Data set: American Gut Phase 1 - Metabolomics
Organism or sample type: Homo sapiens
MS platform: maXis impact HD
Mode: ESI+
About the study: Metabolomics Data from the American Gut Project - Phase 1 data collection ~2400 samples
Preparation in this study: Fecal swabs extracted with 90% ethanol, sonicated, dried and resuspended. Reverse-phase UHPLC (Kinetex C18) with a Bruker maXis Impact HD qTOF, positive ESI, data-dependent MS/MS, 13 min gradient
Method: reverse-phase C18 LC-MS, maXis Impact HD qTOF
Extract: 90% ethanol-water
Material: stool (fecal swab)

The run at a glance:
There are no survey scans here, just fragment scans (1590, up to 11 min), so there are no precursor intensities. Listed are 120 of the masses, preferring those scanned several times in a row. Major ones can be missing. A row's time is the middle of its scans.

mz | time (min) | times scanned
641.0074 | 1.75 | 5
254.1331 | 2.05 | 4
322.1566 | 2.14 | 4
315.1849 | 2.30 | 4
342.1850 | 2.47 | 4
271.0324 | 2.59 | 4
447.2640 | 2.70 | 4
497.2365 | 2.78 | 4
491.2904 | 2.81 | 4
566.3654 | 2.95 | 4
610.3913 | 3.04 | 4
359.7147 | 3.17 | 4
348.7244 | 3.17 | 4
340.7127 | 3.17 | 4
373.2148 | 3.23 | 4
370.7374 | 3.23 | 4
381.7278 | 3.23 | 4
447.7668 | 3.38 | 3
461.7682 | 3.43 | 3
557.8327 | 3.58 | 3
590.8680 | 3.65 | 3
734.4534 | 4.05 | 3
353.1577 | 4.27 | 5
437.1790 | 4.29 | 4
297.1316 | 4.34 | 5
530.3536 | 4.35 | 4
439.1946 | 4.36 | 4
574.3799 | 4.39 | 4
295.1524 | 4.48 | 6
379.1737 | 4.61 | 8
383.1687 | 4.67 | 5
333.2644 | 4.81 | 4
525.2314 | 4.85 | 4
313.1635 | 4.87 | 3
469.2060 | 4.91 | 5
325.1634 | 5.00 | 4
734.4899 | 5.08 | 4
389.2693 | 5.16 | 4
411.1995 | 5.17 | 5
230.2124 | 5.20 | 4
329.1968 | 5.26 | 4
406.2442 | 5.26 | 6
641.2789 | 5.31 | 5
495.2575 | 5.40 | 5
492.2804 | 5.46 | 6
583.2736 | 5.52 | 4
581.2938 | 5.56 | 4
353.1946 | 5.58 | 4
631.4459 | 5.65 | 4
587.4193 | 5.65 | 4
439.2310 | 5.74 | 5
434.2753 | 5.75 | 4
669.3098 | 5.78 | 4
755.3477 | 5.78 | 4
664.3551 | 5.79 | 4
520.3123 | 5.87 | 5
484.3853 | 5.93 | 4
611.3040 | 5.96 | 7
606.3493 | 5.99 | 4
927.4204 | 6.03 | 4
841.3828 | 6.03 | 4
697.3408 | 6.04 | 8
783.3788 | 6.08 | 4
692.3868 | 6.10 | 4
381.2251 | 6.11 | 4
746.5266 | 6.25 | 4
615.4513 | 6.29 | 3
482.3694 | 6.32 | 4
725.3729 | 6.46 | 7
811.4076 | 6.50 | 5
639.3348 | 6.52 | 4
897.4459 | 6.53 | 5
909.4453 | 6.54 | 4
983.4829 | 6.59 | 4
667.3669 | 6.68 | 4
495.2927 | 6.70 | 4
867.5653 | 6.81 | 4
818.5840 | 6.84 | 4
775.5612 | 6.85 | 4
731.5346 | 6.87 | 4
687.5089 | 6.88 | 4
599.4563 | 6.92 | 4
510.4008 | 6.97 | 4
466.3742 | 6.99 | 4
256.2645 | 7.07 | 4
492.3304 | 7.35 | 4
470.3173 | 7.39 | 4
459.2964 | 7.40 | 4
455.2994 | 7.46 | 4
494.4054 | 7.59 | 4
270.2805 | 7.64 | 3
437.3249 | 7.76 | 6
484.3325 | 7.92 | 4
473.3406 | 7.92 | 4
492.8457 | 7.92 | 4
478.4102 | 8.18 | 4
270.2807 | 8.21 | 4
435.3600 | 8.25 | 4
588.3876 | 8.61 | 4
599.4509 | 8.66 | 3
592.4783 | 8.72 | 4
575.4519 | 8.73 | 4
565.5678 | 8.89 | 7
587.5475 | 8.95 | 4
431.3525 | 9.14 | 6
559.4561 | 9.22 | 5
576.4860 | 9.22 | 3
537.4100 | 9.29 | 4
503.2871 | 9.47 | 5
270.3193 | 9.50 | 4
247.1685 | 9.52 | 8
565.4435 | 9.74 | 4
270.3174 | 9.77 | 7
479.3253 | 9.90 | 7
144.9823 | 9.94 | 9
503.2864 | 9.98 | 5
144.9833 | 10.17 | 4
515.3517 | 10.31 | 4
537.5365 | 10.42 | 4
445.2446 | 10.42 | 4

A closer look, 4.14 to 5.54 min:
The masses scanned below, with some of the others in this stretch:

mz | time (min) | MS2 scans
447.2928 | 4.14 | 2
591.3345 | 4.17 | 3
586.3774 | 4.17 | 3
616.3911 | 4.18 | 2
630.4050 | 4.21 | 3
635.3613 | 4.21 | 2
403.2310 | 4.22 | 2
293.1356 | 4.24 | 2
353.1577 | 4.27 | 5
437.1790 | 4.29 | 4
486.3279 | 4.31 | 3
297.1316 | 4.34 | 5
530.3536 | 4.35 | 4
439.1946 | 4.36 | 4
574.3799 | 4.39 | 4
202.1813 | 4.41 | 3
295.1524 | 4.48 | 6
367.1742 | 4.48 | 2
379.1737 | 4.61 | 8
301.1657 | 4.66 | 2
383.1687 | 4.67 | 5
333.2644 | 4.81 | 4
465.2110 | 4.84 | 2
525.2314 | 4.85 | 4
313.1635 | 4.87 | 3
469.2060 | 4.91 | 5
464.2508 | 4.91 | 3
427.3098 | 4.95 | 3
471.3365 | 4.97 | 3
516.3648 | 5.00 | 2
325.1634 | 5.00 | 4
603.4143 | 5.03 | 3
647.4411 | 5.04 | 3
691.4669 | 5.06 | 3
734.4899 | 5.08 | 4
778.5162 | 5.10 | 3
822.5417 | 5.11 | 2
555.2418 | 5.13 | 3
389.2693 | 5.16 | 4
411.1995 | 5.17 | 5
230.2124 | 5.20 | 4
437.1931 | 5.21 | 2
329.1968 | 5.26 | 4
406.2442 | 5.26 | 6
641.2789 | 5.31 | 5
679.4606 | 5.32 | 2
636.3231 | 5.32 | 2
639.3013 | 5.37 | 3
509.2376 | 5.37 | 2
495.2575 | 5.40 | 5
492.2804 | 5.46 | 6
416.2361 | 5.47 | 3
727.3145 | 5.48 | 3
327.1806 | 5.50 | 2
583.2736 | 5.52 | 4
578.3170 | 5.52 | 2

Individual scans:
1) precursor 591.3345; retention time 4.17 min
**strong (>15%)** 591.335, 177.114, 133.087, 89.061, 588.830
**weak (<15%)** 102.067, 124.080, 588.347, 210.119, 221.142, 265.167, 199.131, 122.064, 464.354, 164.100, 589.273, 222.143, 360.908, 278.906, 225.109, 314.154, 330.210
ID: Ion formula probably C27H52NaO12+. This ion alone may not settle the call.

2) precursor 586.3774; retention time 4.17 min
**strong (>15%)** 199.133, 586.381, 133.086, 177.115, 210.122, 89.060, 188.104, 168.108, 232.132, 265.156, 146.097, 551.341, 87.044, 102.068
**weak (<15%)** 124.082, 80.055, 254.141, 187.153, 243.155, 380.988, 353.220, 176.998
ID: Ion formula probably C27H56NO12+. A better scan would help confirm this.
Fragment ions:
586.381: C27H56NO12+ (precursor)
551.341: C27H51O11+ (H2O + NH3 lost)
232.132: C14H18NO2+
199.133: C11H19O3+
177.115: C11H15NO+•
89.060: C4H9O2+
87.044: C4H7O2+

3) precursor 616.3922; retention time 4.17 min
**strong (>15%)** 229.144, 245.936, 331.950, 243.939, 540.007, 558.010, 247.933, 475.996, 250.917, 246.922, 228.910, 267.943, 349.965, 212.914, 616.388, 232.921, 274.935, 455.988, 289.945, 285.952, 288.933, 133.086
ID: Ion formula probably C28H58NO13+. A better scan would help confirm this. Much of the strong signal is not assigned to this ion.

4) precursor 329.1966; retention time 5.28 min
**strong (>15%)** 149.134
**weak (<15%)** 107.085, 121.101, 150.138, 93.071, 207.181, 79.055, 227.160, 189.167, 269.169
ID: Composition C17H29O6+; not identified further. A better scan would help confirm this.

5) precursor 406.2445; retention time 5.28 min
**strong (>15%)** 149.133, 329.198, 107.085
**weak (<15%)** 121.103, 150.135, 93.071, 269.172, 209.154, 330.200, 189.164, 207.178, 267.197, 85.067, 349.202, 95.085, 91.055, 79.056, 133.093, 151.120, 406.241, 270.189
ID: Ion formula probably C19H36NO8+. A better scan would help confirm this.

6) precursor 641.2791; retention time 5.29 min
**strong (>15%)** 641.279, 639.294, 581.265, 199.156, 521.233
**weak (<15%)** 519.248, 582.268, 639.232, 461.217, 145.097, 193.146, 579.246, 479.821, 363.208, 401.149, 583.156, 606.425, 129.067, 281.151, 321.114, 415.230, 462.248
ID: Ion formula probably C29H46NaO14+. A better scan would help confirm this.

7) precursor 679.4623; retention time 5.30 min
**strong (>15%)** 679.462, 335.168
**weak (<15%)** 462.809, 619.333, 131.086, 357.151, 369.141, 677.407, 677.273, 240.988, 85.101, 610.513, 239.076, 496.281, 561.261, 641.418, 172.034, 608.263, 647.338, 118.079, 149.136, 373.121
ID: Ion formula probably C33H68NaO12+. This ion alone may not settle the call.

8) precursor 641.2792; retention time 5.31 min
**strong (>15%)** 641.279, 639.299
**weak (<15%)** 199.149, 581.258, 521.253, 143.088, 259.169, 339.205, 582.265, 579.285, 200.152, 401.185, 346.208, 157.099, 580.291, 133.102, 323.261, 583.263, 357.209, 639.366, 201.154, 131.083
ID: Ion formula probably C29H46NaO14+. A better scan would help confirm this.

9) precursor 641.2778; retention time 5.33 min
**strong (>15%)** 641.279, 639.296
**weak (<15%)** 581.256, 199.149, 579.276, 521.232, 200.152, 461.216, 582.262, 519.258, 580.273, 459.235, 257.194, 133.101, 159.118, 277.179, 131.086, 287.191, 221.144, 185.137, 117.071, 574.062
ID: Ion formula probably C29H46NaO14+. A better scan would help confirm this.

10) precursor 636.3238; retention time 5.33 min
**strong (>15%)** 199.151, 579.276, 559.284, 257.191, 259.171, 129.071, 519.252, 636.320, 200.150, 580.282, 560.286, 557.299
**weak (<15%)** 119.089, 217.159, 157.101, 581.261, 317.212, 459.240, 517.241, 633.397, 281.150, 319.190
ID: Ion formula probably C29H50NO14+. This ion alone may not settle the call.

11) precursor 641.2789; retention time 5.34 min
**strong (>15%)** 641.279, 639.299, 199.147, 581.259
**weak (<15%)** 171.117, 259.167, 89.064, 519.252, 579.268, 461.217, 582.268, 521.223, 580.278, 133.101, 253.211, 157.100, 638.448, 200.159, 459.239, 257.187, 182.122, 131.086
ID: Ion formula probably C29H46NaO14+. A better scan would help confirm this.

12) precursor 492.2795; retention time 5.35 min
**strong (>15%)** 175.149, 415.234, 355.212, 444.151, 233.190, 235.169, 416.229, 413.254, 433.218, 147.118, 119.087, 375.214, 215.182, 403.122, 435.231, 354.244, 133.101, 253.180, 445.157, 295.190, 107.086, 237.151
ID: Composition C23H42NO10+; not identified further. A better scan would help confirm this.

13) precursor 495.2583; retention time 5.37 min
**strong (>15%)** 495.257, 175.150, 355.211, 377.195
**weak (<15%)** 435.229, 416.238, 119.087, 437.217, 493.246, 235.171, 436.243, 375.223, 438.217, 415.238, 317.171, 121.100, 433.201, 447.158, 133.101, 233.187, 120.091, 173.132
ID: Ion formula probably C24H40NaO9+. A better scan would help confirm this.

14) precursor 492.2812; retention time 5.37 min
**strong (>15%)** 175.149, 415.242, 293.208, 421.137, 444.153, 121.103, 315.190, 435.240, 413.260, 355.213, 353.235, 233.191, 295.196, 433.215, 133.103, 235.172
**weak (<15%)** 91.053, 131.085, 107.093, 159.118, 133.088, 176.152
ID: Composition C23H42NO10+; not identified further. A better scan would help confirm this.

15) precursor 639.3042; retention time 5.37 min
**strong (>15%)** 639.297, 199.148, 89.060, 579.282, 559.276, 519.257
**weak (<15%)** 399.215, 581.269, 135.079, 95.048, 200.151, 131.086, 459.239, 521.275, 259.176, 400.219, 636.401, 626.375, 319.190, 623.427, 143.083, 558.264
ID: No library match. No confident formula. Losses from the precursor: C2H4O2 to 579.282, C6H12O6 to 459.239. By mass alone: 131.086 C10H11+, 89.060 C4H9O2+. Often a marker: 89.060 (polyethylene glycol unit); isomers are possible.

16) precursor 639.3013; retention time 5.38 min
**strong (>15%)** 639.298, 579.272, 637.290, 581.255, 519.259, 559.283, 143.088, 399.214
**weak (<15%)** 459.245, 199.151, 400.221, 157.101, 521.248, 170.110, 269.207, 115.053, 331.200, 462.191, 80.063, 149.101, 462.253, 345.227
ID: Ion formula probably C30H48NaO13+. A better scan would help confirm this.
Fragment ions:
559.283: C29H44NaO9+ (CH4O4 lost)
519.259: C28H39O9+
459.245: C19H39O12+
400.221: C22H33NaO5+•
399.214: C22H32NaO5+
345.227: C18H33O6+
269.207: C14H30NaO3+
157.101: C12H13+
115.053: C9H7+

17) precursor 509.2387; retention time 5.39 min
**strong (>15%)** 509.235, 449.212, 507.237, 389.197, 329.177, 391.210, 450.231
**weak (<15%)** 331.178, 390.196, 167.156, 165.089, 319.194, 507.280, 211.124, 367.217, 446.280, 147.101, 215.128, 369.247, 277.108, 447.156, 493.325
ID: Ion formula probably C24H38NaO10+. A better scan would help confirm this.

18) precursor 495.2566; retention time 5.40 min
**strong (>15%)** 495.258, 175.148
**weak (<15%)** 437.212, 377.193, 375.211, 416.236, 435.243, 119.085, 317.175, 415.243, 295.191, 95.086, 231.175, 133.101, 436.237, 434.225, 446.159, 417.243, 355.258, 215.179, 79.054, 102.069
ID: Ion formula probably C26H39O9+. A better scan would help confirm this.

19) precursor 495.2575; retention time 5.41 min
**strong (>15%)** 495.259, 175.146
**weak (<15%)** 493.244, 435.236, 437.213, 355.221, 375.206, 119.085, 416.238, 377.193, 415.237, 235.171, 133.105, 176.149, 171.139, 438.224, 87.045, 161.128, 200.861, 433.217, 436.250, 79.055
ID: Ion formula probably C26H39O9+. A better scan would help confirm this.

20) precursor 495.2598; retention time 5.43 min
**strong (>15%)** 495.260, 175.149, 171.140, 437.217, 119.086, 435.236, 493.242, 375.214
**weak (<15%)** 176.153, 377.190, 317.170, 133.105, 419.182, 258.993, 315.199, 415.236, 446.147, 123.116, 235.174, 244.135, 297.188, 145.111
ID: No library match. No confident formula. Losses from the precursor: C2H4O2 to 435.236. By mass alone: 123.116 C9H15+.

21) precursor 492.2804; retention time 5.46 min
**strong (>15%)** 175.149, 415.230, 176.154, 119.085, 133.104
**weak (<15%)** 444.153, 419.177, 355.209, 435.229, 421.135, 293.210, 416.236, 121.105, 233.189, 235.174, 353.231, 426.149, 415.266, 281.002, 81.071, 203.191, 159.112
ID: Composition C23H42NO10+; not identified further. A better scan would help confirm this.

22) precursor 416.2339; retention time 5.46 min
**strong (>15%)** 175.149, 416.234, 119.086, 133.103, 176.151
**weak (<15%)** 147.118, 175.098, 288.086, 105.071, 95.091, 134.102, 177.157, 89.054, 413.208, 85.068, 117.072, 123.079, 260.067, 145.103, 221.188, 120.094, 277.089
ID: Ion formula probably C23H34N3O2S+. A better scan would help confirm this.

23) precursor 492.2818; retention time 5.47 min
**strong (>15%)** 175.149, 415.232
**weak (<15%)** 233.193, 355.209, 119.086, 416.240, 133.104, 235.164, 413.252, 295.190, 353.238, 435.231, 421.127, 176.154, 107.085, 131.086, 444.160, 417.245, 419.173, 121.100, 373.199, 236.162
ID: Ion C23H42NO10+, likely [M+NH4]+ of C23H38O10; structure open. Class: Carboxylic acids and derivatives.
Fragment ions:
417.245: C21H37O8+ (C2H5NO2 lost)
415.232: C21H35O8+ (C2H7NO2 lost)
413.252: C22H37O7+ (CH5NO3 lost)
355.209: C19H31O6+
295.190: C17H27O4+
175.149: C13H19+
121.100: C9H13+
119.086: C9H11+
107.085: C8H11+
Chance of each structure for C23H38O10 [M+NH4]+:
(4,6,7,9-tetraacetyloxy-5-propyldecan-2-yl) acetate, CCCC(C(CC(C)OC(C)=O)OC(C)=O)C(OC(C)=O)C(CC(C)OC(C)=O)OC(C)=O 9%
CCCC(CC(CC(CC(CC(C)OC(C)=O)OC(C)=O)OC(C)=O)OC(C)=O)OC(C)=O (in silico) 5%
something else 86%

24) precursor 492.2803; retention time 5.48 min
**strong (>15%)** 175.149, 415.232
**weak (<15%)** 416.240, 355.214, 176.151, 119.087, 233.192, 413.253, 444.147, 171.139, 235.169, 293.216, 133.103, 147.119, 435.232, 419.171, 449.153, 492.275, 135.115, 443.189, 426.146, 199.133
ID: Composition C23H42NO10+; not identified further. A better scan would help confirm this.

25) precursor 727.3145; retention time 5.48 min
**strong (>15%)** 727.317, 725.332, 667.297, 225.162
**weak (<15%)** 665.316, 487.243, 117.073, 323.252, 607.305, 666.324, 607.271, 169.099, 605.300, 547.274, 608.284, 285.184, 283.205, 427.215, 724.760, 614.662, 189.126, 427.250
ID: Ion formula probably C33H52NaO16+. A better scan would help confirm this.
Fragment ions:
727.317: C33H52NaO16+ (precursor)
667.297: C33H47O14+
666.324: C32H51NaO13+•
665.316: C32H50NaO13+ (CH2O3 lost)
608.284: C31H44O12+•
607.305: C30H48NaO11+
605.300: C25H49O16+
427.215: C18H35O11+
285.184: C19H25O2+
283.205: C20H27O+
189.126: C11H18NaO+

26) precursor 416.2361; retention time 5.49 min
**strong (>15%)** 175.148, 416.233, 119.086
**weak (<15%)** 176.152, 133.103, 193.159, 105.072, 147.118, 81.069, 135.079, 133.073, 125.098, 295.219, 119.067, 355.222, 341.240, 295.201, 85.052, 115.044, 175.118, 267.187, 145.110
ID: Ion C23H34N3O2S+, likely [M+H]+ of C23H33N3O2S; structure open.
Fragment ions:
416.233: C23H34N3O2S+ (precursor)
295.219: C17H31N2S+
193.159: C13H21O+
175.148: C13H19+
119.086: C9H11+
81.069: C6H9+
Chance of each structure for C23H33N3O2S [M+H]+:
Cc1cc(C(C)(C)C)cc(C)c1CN1CCN(c2ccc(S(N)(=O)=O)cc2)CC1 53%
something else 47%

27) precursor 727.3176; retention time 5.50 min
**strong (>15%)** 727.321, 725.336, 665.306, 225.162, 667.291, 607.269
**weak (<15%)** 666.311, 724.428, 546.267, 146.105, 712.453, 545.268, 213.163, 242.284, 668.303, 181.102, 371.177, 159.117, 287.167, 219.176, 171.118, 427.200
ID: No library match. No confident formula. By mass alone: 159.117 C12H15+.

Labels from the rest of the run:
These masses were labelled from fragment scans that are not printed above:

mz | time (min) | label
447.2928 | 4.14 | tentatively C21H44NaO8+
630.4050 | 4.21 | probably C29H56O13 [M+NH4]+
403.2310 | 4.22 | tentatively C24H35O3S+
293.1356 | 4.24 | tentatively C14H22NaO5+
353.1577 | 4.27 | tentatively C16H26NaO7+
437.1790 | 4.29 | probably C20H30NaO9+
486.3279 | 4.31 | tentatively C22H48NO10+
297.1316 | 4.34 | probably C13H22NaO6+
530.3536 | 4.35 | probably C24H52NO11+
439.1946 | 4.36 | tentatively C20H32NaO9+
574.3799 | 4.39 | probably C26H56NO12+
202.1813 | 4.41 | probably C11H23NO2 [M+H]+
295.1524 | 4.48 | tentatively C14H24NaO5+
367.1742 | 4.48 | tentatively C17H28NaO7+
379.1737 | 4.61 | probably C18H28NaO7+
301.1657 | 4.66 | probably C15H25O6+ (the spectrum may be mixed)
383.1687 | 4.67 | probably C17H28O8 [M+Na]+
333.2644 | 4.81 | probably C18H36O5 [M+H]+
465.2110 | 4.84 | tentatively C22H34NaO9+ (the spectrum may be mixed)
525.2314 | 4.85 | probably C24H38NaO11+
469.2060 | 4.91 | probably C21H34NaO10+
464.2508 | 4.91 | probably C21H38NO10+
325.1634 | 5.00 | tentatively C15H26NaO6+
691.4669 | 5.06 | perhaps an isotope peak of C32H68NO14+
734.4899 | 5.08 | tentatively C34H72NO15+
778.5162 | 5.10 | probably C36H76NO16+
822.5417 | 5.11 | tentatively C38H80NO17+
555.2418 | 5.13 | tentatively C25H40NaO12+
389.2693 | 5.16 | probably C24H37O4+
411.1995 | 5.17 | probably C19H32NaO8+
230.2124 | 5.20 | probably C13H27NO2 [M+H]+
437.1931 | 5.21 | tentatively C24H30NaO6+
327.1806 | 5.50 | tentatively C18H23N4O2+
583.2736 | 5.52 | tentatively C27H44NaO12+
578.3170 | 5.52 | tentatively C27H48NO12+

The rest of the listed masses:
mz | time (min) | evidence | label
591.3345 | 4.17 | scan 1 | tentatively C27H52NaO12+
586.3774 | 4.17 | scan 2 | tentatively C27H56NO12+
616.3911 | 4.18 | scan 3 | tentatively C28H58NO13+ (the spectrum may be mixed)
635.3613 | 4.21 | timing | probably [M+Na]+ of the molecule that gives 630.4050 (C29H56O13)
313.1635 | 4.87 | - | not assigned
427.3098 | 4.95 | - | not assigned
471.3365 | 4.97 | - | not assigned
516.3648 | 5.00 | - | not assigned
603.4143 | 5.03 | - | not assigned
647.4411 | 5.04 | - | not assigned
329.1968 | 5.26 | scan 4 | probably C17H29O6+
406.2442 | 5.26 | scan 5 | tentatively C19H36NO8+
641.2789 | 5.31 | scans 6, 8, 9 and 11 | tentatively C29H46NaO14+
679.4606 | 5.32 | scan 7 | tentatively C33H68NaO12+
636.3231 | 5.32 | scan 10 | tentatively C29H50NO14+
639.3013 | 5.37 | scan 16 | tentatively C30H48NaO13+
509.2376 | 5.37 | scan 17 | tentatively C24H38NaO10+
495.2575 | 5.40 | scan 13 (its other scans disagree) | tentatively C24H40NaO9+
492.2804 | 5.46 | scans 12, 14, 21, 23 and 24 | probably C23H38O10 [M+NH4]+
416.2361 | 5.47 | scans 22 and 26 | probably C23H33N3O2S [M+H]+
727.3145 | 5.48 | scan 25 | tentatively C33H52NaO16+

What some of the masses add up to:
- At 4.21 min, 2 masses probably come from one molecule, C29H56O13: 630.4050 [M+NH4]+ and 635.3613 [M+Na]+.